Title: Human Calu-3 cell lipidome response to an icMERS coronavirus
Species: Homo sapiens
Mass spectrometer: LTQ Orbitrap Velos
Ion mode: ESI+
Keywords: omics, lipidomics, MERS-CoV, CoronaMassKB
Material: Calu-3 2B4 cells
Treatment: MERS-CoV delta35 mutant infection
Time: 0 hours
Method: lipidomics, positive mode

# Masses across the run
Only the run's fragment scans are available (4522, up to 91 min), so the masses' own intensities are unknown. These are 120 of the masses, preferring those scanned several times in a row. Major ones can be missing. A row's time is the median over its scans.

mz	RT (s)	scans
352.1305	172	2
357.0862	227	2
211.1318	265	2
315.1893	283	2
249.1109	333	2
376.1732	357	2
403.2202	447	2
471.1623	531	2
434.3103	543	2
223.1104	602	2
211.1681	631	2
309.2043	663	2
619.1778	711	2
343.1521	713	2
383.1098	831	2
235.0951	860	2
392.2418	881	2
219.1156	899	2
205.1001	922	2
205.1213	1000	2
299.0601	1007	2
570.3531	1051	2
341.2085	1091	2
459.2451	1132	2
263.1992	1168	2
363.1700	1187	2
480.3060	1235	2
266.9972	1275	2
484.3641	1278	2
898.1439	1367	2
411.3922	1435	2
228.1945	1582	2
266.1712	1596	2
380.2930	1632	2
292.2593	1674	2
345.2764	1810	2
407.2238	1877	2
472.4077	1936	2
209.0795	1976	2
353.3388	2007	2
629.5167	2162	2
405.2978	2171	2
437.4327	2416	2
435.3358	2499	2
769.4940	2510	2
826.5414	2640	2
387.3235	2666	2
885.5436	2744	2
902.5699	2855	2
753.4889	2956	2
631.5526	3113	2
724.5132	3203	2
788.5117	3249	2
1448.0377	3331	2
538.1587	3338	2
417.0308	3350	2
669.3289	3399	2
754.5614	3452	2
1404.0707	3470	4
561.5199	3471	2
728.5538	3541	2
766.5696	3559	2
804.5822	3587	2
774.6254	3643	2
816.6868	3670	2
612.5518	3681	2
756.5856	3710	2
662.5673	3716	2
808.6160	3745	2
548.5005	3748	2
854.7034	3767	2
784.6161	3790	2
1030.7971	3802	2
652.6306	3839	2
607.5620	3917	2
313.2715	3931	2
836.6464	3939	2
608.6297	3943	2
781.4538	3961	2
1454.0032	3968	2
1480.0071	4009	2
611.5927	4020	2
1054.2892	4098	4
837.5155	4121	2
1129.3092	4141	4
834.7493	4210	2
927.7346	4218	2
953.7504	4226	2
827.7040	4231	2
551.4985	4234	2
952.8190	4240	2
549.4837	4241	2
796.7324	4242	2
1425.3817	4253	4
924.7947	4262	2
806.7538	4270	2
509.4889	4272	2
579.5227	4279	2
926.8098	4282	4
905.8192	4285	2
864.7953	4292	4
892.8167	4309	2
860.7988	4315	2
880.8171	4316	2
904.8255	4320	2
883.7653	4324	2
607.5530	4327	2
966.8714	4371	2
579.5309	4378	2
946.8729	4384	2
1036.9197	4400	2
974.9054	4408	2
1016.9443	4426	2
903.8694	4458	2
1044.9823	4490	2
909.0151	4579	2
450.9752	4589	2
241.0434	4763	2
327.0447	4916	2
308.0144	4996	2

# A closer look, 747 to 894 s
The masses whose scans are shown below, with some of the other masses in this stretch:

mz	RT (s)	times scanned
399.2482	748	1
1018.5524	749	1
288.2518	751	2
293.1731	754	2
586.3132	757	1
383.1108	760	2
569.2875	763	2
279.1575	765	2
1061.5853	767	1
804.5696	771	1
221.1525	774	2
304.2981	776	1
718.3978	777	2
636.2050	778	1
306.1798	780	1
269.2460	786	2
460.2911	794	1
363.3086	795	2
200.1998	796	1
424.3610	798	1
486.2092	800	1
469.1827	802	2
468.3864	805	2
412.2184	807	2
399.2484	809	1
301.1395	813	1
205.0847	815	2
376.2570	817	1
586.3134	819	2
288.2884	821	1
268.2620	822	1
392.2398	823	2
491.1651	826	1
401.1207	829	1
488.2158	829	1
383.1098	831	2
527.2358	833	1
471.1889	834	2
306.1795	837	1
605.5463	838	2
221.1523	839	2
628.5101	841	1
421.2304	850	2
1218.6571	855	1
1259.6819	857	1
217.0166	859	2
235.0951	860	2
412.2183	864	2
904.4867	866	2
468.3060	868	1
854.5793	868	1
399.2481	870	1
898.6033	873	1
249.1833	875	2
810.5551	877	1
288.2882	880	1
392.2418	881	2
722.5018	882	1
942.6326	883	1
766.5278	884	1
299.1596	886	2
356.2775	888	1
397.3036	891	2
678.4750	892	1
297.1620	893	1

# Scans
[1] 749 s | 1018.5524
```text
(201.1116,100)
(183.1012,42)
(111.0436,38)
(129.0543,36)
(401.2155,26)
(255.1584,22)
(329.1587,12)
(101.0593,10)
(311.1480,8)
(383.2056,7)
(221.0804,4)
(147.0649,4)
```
C50H84NO20+; most likely C50H80O20 as [M+NH4]+. No structure assigned.
Candidates for C50H80O20 [M+NH4]+, with the chance of each:
O=C1CCCCC(=O)OCCCCOC(=O)CCCCC(=O)OCCCCOC(=O)CCCCC(=O)OCCCCOC(=O)CCCCC(=O)OCCCCOC(=O)CCCCC(=O)OCCCCO1, p=0.17
other, p=0.83
Peaks:
101.0593 C5H9O2+
111.0436 C6H7O2+
129.0543 C6H9O3+
147.0649 C6H11O4+
183.1012 C10H15O3+
201.1116 C10H17O4+
221.0804 C12H13O4+
255.1584 C14H23O4+
311.1480 C16H23O6+
329.1587 C16H25O7+
383.2056 C20H31O7+
401.2155 C20H33O8+

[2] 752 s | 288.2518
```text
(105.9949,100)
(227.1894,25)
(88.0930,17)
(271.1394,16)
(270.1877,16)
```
Ion formula probably C16H34NO3+. Some main peaks are unassigned, so the spectrum may be mixed.

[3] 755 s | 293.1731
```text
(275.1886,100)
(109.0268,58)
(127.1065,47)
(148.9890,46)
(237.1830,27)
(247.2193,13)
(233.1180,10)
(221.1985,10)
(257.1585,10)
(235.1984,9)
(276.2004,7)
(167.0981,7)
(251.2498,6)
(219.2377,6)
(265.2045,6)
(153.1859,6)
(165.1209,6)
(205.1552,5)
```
Composition C17H25O4+; not identified further. A better scan would help confirm this. Some main peaks are unassigned, so the spectrum may be mixed.

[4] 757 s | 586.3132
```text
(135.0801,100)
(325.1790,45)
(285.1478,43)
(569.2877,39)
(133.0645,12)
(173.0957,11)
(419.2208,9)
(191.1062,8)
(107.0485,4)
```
[M+NH4]+ of C36H40O6; a weak lead is CC(C)(c1ccc(O)cc1)c1ccc(OCC(O)COc2ccc(C(C)(C)c3ccc(OCC4CO4)cc3)cc2)cc1 or something close to it. Class: Benzene and substituted derivatives.
Candidates for C36H40O6 [M+NH4]+, with the chance of each:
CC(C)(c1ccc(O)cc1)c1ccc(OCC(O)COc2ccc(C(C)(C)c3ccc(OCC4CO4)cc3)cc2)cc1, p=0.39
CC1(C)c2ccc(cc2)OCC(O)COc2ccc(cc2)C(C)(C)c2ccc(cc2)OCC(O)COc2ccc1cc2, p=0.32
other, p=0.29
Peaks:
107.0485 C7H7O+
133.0645 C9H9O+
135.0801 C9H11O+
173.0957 C12H13O+
191.1062 C12H15O2+
285.1478 C18H21O3+
325.1790 C21H25O3+
419.2208 C27H31O4+ loss of C9H13NO2
569.2877 C36H41O6+ loss of NH3

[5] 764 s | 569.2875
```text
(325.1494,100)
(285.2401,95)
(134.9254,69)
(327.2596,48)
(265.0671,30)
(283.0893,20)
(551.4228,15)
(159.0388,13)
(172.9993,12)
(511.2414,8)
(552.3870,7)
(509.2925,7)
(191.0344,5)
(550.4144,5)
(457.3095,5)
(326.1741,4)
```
Ion formula probably C36H41O6+. A better scan would help confirm this. Some main peaks are unassigned, so the spectrum may be mixed.

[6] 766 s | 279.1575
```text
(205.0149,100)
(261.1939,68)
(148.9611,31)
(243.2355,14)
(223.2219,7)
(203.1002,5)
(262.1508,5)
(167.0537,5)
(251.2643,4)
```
Composition C16H23O4+; not identified further. A better scan would help confirm this. Some main peaks are unassigned, so the spectrum may be mixed.

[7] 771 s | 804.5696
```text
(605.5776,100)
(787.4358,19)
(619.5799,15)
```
C43H83NO10P+; most likely C43H82NO10P as [M+H]+. No structure assigned. A better scan would help confirm this.
Candidates for C43H82NO10P [M+H]+, with the chance of each:
CCCCCCCCC=CCCCCCCCC(=O)OC(COC(=O)CCCCCCCCCCCCCCCCC)COP(=O)(O)OCCNCC(=O)O, p=0.19
PT(18:0/18:1(9Z)), CCCCCCCCC=CCCCCCCCC(=O)OC(COC(=O)CCCCCCCCCCCCCCCCC)COP(=O)(O)OC(C)C(N)C(=O)O, p=0.07
other, p=0.74

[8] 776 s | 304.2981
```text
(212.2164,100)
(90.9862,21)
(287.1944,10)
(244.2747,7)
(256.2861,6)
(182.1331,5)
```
Ion formula probably C21H38N+.

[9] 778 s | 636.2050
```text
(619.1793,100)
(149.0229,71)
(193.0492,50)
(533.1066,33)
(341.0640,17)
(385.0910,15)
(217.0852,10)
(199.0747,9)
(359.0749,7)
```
C33H34NO12+; most likely C33H30O12 as [M+NH4]+. No structure assigned.
Peaks:
149.0229 C8H5O3+
193.0492 C10H9O4+
199.0747 C13H11O2+
217.0852 C13H13O3+
341.0640 C18H13O7+
359.0749 C18H15O8+
385.0910 C20H17O8+
533.1066 C28H21O11+ loss of C5H13NO
619.1793 C33H31O12+ loss of NH3

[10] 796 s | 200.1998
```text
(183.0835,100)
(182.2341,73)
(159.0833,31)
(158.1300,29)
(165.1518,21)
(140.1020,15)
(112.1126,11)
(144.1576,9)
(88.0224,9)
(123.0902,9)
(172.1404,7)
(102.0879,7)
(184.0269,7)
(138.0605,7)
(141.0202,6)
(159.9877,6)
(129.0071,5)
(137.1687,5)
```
C12H26NO+; most likely C12H25NO as [M+H]+. No structure assigned. Some main peaks are unassigned, so the spectrum may be mixed.

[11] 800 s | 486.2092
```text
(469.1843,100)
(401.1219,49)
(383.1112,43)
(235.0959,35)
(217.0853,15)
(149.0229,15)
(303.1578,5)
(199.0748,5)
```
C26H32NO8+; most likely C26H28O8 as [M+NH4]+. No structure assigned.
Candidates for C26H28O8 [M+NH4]+, with the chance of each:
CC1(C)COC(=O)c2cccc(c2)C(=O)OCC(C)(C)COC(=O)c2cccc(c2)C(=O)OC1, p=0.17
CC1(C)COC(=O)c2ccc(cc2)C(=O)OCC(C)(C)COC(=O)c2ccc(cc2)C(=O)OC1, p=0.16
O=C1OCCCCCOC(=O)c2ccc(cc2)C(=O)OCCCCCOC(=O)c2ccc1cc2, p=0.15
CC1(C)COC(=O)c2ccccc2C(=O)OCC(C)(C)COC(=O)c2ccccc2C(=O)OC1, p=0.04
other, p=0.48
Peaks:
149.0229 C8H5O3+
199.0748 C13H11O2+
217.0853 C13H13O3+
235.0959 C13H15O4+
303.1578 C18H23O4+ loss of C8H9NO4
383.1112 C21H19O7+ loss of C5H13NO
401.1219 C21H21O8+ loss of C5H11N
469.1843 C26H29O8+ loss of NH3

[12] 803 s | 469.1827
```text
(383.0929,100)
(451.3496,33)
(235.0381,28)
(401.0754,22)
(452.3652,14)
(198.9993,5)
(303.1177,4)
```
Comes out with scan 11, and the two masses fit one molecule, C26H28O8, as [M+NH4]+ there and [M+H]+ here. That would make the ion C26H29O8+.

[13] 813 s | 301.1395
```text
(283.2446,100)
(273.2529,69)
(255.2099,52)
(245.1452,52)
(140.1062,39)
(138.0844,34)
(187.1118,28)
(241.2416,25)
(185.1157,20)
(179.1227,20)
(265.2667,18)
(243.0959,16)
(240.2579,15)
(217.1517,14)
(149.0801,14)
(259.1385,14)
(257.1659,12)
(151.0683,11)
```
Ion formula probably C16H22NaO4+. A better scan would help confirm this. Some main peaks are unassigned, so the spectrum may be mixed.

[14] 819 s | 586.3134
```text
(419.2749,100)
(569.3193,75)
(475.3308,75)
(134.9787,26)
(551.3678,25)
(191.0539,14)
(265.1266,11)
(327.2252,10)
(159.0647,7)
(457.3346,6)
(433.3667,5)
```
Composition C36H44NO6+; not identified further. A better scan would help confirm this. Some main peaks are unassigned, so the spectrum may be mixed.

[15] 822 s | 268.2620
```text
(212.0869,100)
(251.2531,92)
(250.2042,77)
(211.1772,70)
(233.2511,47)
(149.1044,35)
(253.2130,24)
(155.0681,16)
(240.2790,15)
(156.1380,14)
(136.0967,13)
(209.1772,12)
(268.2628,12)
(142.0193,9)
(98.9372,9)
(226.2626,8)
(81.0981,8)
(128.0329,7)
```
By mass alone: 156.1380 C9H18NO+.

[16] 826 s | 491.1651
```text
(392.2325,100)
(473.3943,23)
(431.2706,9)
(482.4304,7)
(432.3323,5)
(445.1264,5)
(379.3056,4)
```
Ion formula probably C26H28NaO8+. This ion alone may not settle the call.

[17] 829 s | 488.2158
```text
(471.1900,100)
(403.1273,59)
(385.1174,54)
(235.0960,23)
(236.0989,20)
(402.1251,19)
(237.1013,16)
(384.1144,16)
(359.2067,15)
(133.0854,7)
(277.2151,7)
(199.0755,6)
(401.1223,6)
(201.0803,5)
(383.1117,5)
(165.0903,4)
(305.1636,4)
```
Mass differences fit NH3 to 471.1900. By mass alone: 133.0854 C6H13O3+.

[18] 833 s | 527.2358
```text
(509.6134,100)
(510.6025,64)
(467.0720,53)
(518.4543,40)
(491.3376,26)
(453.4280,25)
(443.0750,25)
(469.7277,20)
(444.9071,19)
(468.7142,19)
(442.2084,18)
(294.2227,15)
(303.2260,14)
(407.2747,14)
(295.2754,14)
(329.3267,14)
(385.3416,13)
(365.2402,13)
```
Ion formula probably C28H35N2O8+. This ion alone may not settle the call. Some main peaks are unassigned, so the spectrum may be mixed.

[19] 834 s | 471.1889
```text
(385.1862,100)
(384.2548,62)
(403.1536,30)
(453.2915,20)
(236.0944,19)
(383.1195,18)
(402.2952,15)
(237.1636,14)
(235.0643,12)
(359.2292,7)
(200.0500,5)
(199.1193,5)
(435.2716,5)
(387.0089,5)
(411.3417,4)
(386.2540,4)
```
Ion formula probably C28H27N2O5+.

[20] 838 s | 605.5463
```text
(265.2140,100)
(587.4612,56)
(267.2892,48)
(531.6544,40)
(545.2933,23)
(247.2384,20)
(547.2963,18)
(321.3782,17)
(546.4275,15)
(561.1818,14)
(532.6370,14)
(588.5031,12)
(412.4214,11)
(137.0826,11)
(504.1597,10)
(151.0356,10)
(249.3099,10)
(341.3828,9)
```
Composition C39H73O4+; not identified further. A better scan would help confirm this.

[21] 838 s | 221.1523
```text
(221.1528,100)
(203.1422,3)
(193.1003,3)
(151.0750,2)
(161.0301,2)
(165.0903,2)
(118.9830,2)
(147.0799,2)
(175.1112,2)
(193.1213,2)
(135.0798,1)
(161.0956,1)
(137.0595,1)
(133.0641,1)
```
C14H21O2+; most likely C14H20O2 as [M+H]+. No structure assigned.
Peaks:
133.0641 C9H9O+ loss of C5H12O
135.0798 C9H11O+ loss of C5H10O
137.0595 C8H9O2+ loss of C6H12
147.0799 C10H11O+ loss of C4H10O
151.0750 C9H11O2+ loss of C5H10
161.0956 C11H13O+ loss of C3H8O
165.0903 C10H13O2+ loss of C4H8
175.1112 C12H15O+ loss of C2H6O
193.1213 C12H17O2+ loss of C2H4
203.1422 C14H19O+ loss of H2O
221.1528 C14H21O2+ (precursor)

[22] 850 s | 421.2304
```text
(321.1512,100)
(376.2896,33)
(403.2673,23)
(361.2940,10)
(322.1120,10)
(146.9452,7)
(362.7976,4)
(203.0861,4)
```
Composition C18H39NaO7P+; not identified further. A better scan would help confirm this.

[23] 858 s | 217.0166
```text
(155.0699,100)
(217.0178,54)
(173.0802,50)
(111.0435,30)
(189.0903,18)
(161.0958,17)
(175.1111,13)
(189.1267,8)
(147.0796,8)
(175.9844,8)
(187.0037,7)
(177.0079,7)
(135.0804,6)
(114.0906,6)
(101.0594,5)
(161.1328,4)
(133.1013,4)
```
Not annotated.

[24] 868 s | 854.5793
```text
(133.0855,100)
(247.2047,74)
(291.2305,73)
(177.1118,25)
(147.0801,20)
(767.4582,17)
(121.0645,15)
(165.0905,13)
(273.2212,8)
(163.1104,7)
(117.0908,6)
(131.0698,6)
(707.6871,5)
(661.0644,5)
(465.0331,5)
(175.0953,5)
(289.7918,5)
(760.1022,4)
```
[M+NH4]+ of C43H80O15; a weak lead is CCCCCCCCCc1ccc(OCCOCCOCCOCCOCCOCCOCCOCCOCCOCCOCCOCCOCCOCCO)cc1 or something close to it. Class: Phenol ethers.
Candidates for C43H80O15 [M+NH4]+, with the chance of each:
CCCCCCCCCc1ccc(OCCOCCOCCOCCOCCOCCOCCOCCOCCOCCOCCOCCOCCOCCO)cc1, p=0.23
CCC(C)CCC(CC)c1ccc(OCCOCCOCCOCCOCCOCCOCCOCCOCCOCCOCCOCCOCCOCCO)cc1, p=0.04
CCCCCCC(C)(C)c1ccc(OCCOCCOCCOCCOCCOCCOCCOCCOCCOCCOCCOCCOCCOCCO)cc1, p=0.03
other, p=0.70
Peaks:
117.0908 C6H13O2+
121.0645 C8H9O+
131.0698 C6H11O3+
133.0855 C6H13O3+
147.0801 C10H11O+
163.1104 C11H15O+
165.0905 C10H13O2+
175.0953 C8H15O4+
177.1118 C8H17O4+
247.2047 C17H27O+
273.2212 C19H29O+
291.2305 C19H31O2+

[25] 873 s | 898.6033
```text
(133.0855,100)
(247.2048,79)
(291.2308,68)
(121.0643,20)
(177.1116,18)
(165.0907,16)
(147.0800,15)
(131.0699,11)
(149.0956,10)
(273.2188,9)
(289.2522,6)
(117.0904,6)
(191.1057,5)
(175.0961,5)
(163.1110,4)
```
[M+NH4]+ of C45H84O16; a weak lead is CCCCCCCCCc1ccc(OCCOCCOCCOCCOCCOCCOCCOCCOCCOCCOCCOCCOCCOCCOCCO)cc1 or something close to it.
Candidates for C45H84O16 [M+NH4]+, with the chance of each:
CCCCCCCCCc1ccc(OCCOCCOCCOCCOCCOCCOCCOCCOCCOCCOCCOCCOCCOCCOCCO)cc1, p=0.25
CCCCCC(C)(CC)c1ccc(OCCOCCOCCOCCOCCOCCOCCOCCOCCOCCOCCOCCOCCOCCOCCO)cc1, p=0.04
other, p=0.71
Peaks:
117.0904 C6H13O2+
121.0643 C8H9O+
131.0699 C6H11O3+
133.0855 C6H13O3+
147.0800 C10H11O+
149.0956 C10H13O+
163.1110 C11H15O+
165.0907 C10H13O2+
175.0961 C8H15O4+
177.1116 C8H17O4+
191.1057 C12H15O2+
247.2048 C17H27O+
289.2522 C20H33O+
291.2308 C19H31O2+

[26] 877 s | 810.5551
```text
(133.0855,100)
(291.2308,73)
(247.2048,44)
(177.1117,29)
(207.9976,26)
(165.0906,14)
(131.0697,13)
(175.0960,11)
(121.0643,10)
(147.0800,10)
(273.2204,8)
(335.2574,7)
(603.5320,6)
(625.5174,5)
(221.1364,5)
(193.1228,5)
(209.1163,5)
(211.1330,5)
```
[M+NH4]+ of C41H76O14; a weak lead is CCCCCCCCCc1ccc(OCCOCCOCCOCCOCCOCCOCCOCCOCCOCCOCCOCCOCCO)cc1 or something close to it. Class: Phenol ethers.
Candidates for C41H76O14 [M+NH4]+, with the chance of each:
CCCCCCCCCc1ccc(OCCOCCOCCOCCOCCOCCOCCOCCOCCOCCOCCOCCOCCO)cc1, p=0.38
CCC(C)CCC(CC)c1ccc(OCCOCCOCCOCCOCCOCCOCCOCCOCCOCCOCCOCCOCCO)cc1, p=0.06
CCCCCCC(C)(C)c1ccc(OCCOCCOCCOCCOCCOCCOCCOCCOCCOCCOCCOCCOCCO)cc1, p=0.05
CCCCCC(C)(CC)c1ccc(OCCOCCOCCOCCOCCOCCOCCOCCOCCOCCOCCOCCOCCO)cc1, p=0.04
other, p=0.47
Peaks:
121.0643 C8H9O+
131.0697 C6H11O3+
133.0855 C6H13O3+
147.0800 C10H11O+
165.0906 C10H13O2+
175.0960 C8H15O4+
177.1117 C8H17O4+
209.1163 C12H17O3+
211.1330 C12H19O3+
247.2048 C17H27O+
273.2204 C19H29O+
291.2308 C19H31O2+
335.2574 C21H35O3+
603.5320 C39H71O4+

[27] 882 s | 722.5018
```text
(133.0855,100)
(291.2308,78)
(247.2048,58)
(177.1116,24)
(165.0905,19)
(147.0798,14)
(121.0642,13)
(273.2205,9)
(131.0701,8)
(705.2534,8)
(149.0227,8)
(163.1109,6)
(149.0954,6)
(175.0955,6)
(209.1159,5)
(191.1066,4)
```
[M+NH4]+ of C37H68O12; a weak lead is CCCCCCCCCc1ccc(OCCOCCOCCOCCOCCOCCOCCOCCOCCOCCOCCO)cc1 or something close to it. Class: Phenol ethers.
Candidates for C37H68O12 [M+NH4]+, with the chance of each:
CCCCCCCCCc1ccc(OCCOCCOCCOCCOCCOCCOCCOCCOCCOCCOCCO)cc1, p=0.39
CCCCCCC(C)(C)c1ccc(OCCOCCOCCOCCOCCOCCOCCOCCOCCOCCOCCO)cc1, p=0.05
CCC(C)CCC(CC)c1ccc(OCCOCCOCCOCCOCCOCCOCCOCCOCCOCCOCCO)cc1, p=0.05
CCCCCC(C)(CC)c1ccc(OCCOCCOCCOCCOCCOCCOCCOCCOCCOCCOCCO)cc1, p=0.04
other, p=0.47
Peaks:
121.0642 C8H9O+
131.0701 C6H11O3+
133.0855 C6H13O3+
147.0798 C10H11O+
149.0227 C8H5O3+
149.0954 C10H13O+
163.1109 C11H15O+
165.0905 C10H13O2+
175.0955 C8H15O4+
177.1116 C8H17O4+
191.1066 C12H15O2+
209.1159 C12H17O3+
247.2048 C17H27O+
273.2205 C19H29O+
291.2308 C19H31O2+

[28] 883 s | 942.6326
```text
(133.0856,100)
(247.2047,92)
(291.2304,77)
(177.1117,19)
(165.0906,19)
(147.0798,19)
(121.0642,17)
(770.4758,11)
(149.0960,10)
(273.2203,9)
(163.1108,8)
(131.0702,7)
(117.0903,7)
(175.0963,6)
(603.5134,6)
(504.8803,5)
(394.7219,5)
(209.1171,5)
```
[M+NH4]+ of C47H88O17; a weak lead is CCCCCCCCCc1ccc(OCCOCCOCCOCCOCCOCCOCCOCCOCCOCCOCCOCCOCCOCCOCCOCCO)cc1 or something close to it.
Candidates for C47H88O17 [M+NH4]+, with the chance of each:
CCCCCCCCCc1ccc(OCCOCCOCCOCCOCCOCCOCCOCCOCCOCCOCCOCCOCCOCCOCCOCCO)cc1, p=0.19
CCCCCC(C)(CC)c1ccc(OCCOCCOCCOCCOCCOCCOCCOCCOCCOCCOCCOCCOCCOCCOCCOCCO)cc1, p=0.05
CCCCCCC(C)(C)c1ccc(OCCOCCOCCOCCOCCOCCOCCOCCOCCOCCOCCOCCOCCOCCOCCOCCO)cc1, p=0.04
CCCC(C)(CC(C)C)c1ccc(OCCOCCOCCOCCOCCOCCOCCOCCOCCOCCOCCOCCOCCOCCOCCOCCO)cc1, p=0.03
other, p=0.69
Peaks:
117.0903 C6H13O2+
121.0642 C8H9O+
131.0702 C6H11O3+
133.0856 C6H13O3+
147.0798 C10H11O+
149.0960 C10H13O+
163.1108 C11H15O+
165.0906 C10H13O2+
175.0963 C8H15O4+
177.1117 C8H17O4+
209.1171 C12H17O3+
247.2047 C17H27O+
273.2203 C19H29O+
291.2304 C19H31O2+

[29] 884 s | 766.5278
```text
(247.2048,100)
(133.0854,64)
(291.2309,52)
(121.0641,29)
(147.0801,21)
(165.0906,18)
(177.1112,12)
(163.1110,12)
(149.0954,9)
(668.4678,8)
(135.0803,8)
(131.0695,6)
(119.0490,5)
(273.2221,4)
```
[M+NH4]+ of C39H72O13; a weak lead is CCCCCCCCCc1ccc(OCCOCCOCCOCCOCCOCCOCCOCCOCCOCCOCCOCCO)cc1 or something close to it. Class: Phenol ethers.
Candidates for C39H72O13 [M+NH4]+, with the chance of each:
CCCCCCCCCc1ccc(OCCOCCOCCOCCOCCOCCOCCOCCOCCOCCOCCOCCO)cc1, p=0.36
CCC(C)CCC(CC)c1ccc(OCCOCCOCCOCCOCCOCCOCCOCCOCCOCCOCCOCCO)cc1, p=0.04
CCCCCCC(C)(C)c1ccc(OCCOCCOCCOCCOCCOCCOCCOCCOCCOCCOCCOCCO)cc1, p=0.03
other, p=0.57
Peaks:
119.0490 C8H7O+
121.0641 C8H9O+
131.0695 C6H11O3+
133.0854 C6H13O3+
135.0803 C9H11O+
147.0801 C10H11O+
149.0954 C10H13O+
163.1110 C11H15O+
165.0906 C10H13O2+
177.1112 C8H17O4+
247.2048 C17H27O+
291.2309 C19H31O2+

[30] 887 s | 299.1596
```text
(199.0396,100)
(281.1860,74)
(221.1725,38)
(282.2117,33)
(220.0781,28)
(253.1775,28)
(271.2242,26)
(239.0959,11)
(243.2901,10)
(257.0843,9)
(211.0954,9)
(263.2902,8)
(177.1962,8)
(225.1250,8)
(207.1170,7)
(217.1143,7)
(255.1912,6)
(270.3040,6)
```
Composition C12H28O6P+; not identified further. A better scan would help confirm this. Some main peaks are unassigned, so the spectrum may be mixed.

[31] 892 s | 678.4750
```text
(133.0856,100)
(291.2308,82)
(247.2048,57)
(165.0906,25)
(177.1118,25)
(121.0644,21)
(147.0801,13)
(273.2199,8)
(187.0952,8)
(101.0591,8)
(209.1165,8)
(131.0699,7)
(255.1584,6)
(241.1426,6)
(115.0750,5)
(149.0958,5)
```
[M+NH4]+ of C35H64O11; a weak lead is CCCCCCCCCc1ccc(OCCOCCOCCOCCOCCOCCOCCOCCOCCOCCO)cc1 or something close to it. Class: Phenol ethers.
Candidates for C35H64O11 [M+NH4]+, with the chance of each:
CCCCCCCCCc1ccc(OCCOCCOCCOCCOCCOCCOCCOCCOCCOCCO)cc1, p=0.34
CC(C)CC(C)CC(C)c1ccc(OCCOCCOCCOCCOCCOCCOCCOCCOCCOCCO)cc1, p=0.06
CCC(C)CCC(CC)c1ccc(OCCOCCOCCOCCOCCOCCOCCOCCOCCOCCO)cc1, p=0.06
CCCCCCC(C)(C)c1ccc(OCCOCCOCCOCCOCCOCCOCCOCCOCCOCCO)cc1, p=0.04
CC(C)CCCCCCc1ccc(OCCOCCOCCOCCOCCOCCOCCOCCOCCOCCO)cc1, p=0.03
other, p=0.47
Peaks:
101.0591 C5H9O2+
115.0750 C6H11O2+
121.0644 C8H9O+
131.0699 C6H11O3+
133.0856 C6H13O3+
147.0801 C10H11O+
149.0958 C10H13O+
165.0906 C10H13O2+
177.1118 C8H17O4+
187.0952 C9H15O4+
209.1165 C12H17O3+
241.1426 C13H21O4+
247.2048 C17H27O+
255.1584 C14H23O4+
273.2199 C19H29O+
291.2308 C19H31O2+

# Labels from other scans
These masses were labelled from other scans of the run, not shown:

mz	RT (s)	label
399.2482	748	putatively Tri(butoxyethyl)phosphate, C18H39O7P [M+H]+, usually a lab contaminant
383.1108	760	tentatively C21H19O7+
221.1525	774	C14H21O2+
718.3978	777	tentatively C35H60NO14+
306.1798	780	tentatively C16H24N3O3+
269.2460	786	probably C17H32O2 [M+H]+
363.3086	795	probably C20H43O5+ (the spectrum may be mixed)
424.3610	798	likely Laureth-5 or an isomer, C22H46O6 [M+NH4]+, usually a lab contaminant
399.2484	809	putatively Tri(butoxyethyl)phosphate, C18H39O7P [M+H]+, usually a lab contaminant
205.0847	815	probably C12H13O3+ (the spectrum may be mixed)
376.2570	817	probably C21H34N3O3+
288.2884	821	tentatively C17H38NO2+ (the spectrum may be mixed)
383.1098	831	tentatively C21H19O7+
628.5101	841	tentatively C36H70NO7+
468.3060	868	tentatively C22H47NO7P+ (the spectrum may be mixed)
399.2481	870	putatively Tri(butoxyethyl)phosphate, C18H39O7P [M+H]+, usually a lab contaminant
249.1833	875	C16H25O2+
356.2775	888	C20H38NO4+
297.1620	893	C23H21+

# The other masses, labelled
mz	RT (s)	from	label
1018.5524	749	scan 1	probably C50H80O20 [M+NH4]+
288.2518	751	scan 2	tentatively C16H34NO3+ (the spectrum may be mixed)
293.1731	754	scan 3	probably C17H25O4+ (the spectrum may be mixed)
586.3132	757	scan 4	tentatively CC(C)(c1ccc(O)cc1)c1ccc(OCC(O)COc2ccc(C(C)(C)c3ccc(OCC4CO4)cc3)cc2)cc1 or an isomer, C36H40O6 [M+NH4]+, usually a lab contaminant
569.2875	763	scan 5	tentatively C36H41O6+ (the spectrum may be mixed)
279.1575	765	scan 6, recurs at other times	probably C16H23O4+ (the spectrum may be mixed) (perhaps background, or a peak's tail)
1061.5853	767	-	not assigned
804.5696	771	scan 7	probably C43H82NO10P [M+H]+
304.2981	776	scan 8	tentatively C21H38N+
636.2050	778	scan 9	probably C33H30O12 [M+NH4]+
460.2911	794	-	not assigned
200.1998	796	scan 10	probably C12H25NO [M+H]+ (the spectrum may be mixed)
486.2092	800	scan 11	probably C26H28O8 [M+NH4]+
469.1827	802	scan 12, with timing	probably [M+H]+ of the molecule that gives 486.2092 (C26H28O8)
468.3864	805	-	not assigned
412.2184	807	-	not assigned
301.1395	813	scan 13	tentatively C16H22NaO4+ (the spectrum may be mixed)
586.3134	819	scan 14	probably C36H44NO6+ (the spectrum may be mixed)
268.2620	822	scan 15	not assigned
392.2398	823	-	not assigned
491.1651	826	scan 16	tentatively C26H28NaO8+
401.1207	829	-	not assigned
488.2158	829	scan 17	not assigned
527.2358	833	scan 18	tentatively C28H35N2O8+ (the spectrum may be mixed)
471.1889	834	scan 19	tentatively C28H27N2O5+
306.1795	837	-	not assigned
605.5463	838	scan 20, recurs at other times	probably C39H73O4+ (perhaps background, or a peak's tail)
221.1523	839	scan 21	probably C14H20O2 [M+H]+
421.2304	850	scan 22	probably C18H39NaO7P+
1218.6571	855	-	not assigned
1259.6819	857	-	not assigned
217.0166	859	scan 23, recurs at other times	not assigned (perhaps background, or a peak's tail)
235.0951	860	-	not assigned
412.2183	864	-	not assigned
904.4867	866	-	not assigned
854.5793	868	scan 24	tentatively CCCCCCCCCc1ccc(OCCOCCOCCOCCOCCOCCOCCOCCOCCOCCOCCOCCOCCOCCO)cc1 or an isomer, C43H80O15 [M+NH4]+, usually a lab contaminant
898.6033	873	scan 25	tentatively CCCCCCCCCc1ccc(OCCOCCOCCOCCOCCOCCOCCOCCOCCOCCOCCOCCOCCOCCOCCO)cc1 or an isomer, C45H84O16 [M+NH4]+, usually a lab contaminant
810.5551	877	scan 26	tentatively CCCCCCCCCc1ccc(OCCOCCOCCOCCOCCOCCOCCOCCOCCOCCOCCOCCOCCO)cc1 or an isomer, C41H76O14 [M+NH4]+, usually a lab contaminant
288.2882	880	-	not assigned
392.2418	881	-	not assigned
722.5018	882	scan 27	tentatively CCCCCCCCCc1ccc(OCCOCCOCCOCCOCCOCCOCCOCCOCCOCCOCCO)cc1 or an isomer, C37H68O12 [M+NH4]+, usually a lab contaminant
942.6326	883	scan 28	tentatively CCCCCCCCCc1ccc(OCCOCCOCCOCCOCCOCCOCCOCCOCCOCCOCCOCCOCCOCCOCCOCCO)cc1 or an isomer, C47H88O17 [M+NH4]+, usually a lab contaminant
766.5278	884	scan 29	tentatively CCCCCCCCCc1ccc(OCCOCCOCCOCCOCCOCCOCCOCCOCCOCCOCCOCCO)cc1 or an isomer, C39H72O13 [M+NH4]+, usually a lab contaminant
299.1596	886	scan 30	probably C12H28O6P+ (the spectrum may be mixed)
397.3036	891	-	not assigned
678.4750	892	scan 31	tentatively CCCCCCCCCc1ccc(OCCOCCOCCOCCOCCOCCOCCOCCOCCOCCO)cc1 or an isomer, C35H64O11 [M+NH4]+, usually a lab contaminant

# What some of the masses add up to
- At 800 s, 2 masses probably come from one molecule, C26H28O8: 486.2092 [M+NH4]+ and 469.1827 [M+H]+.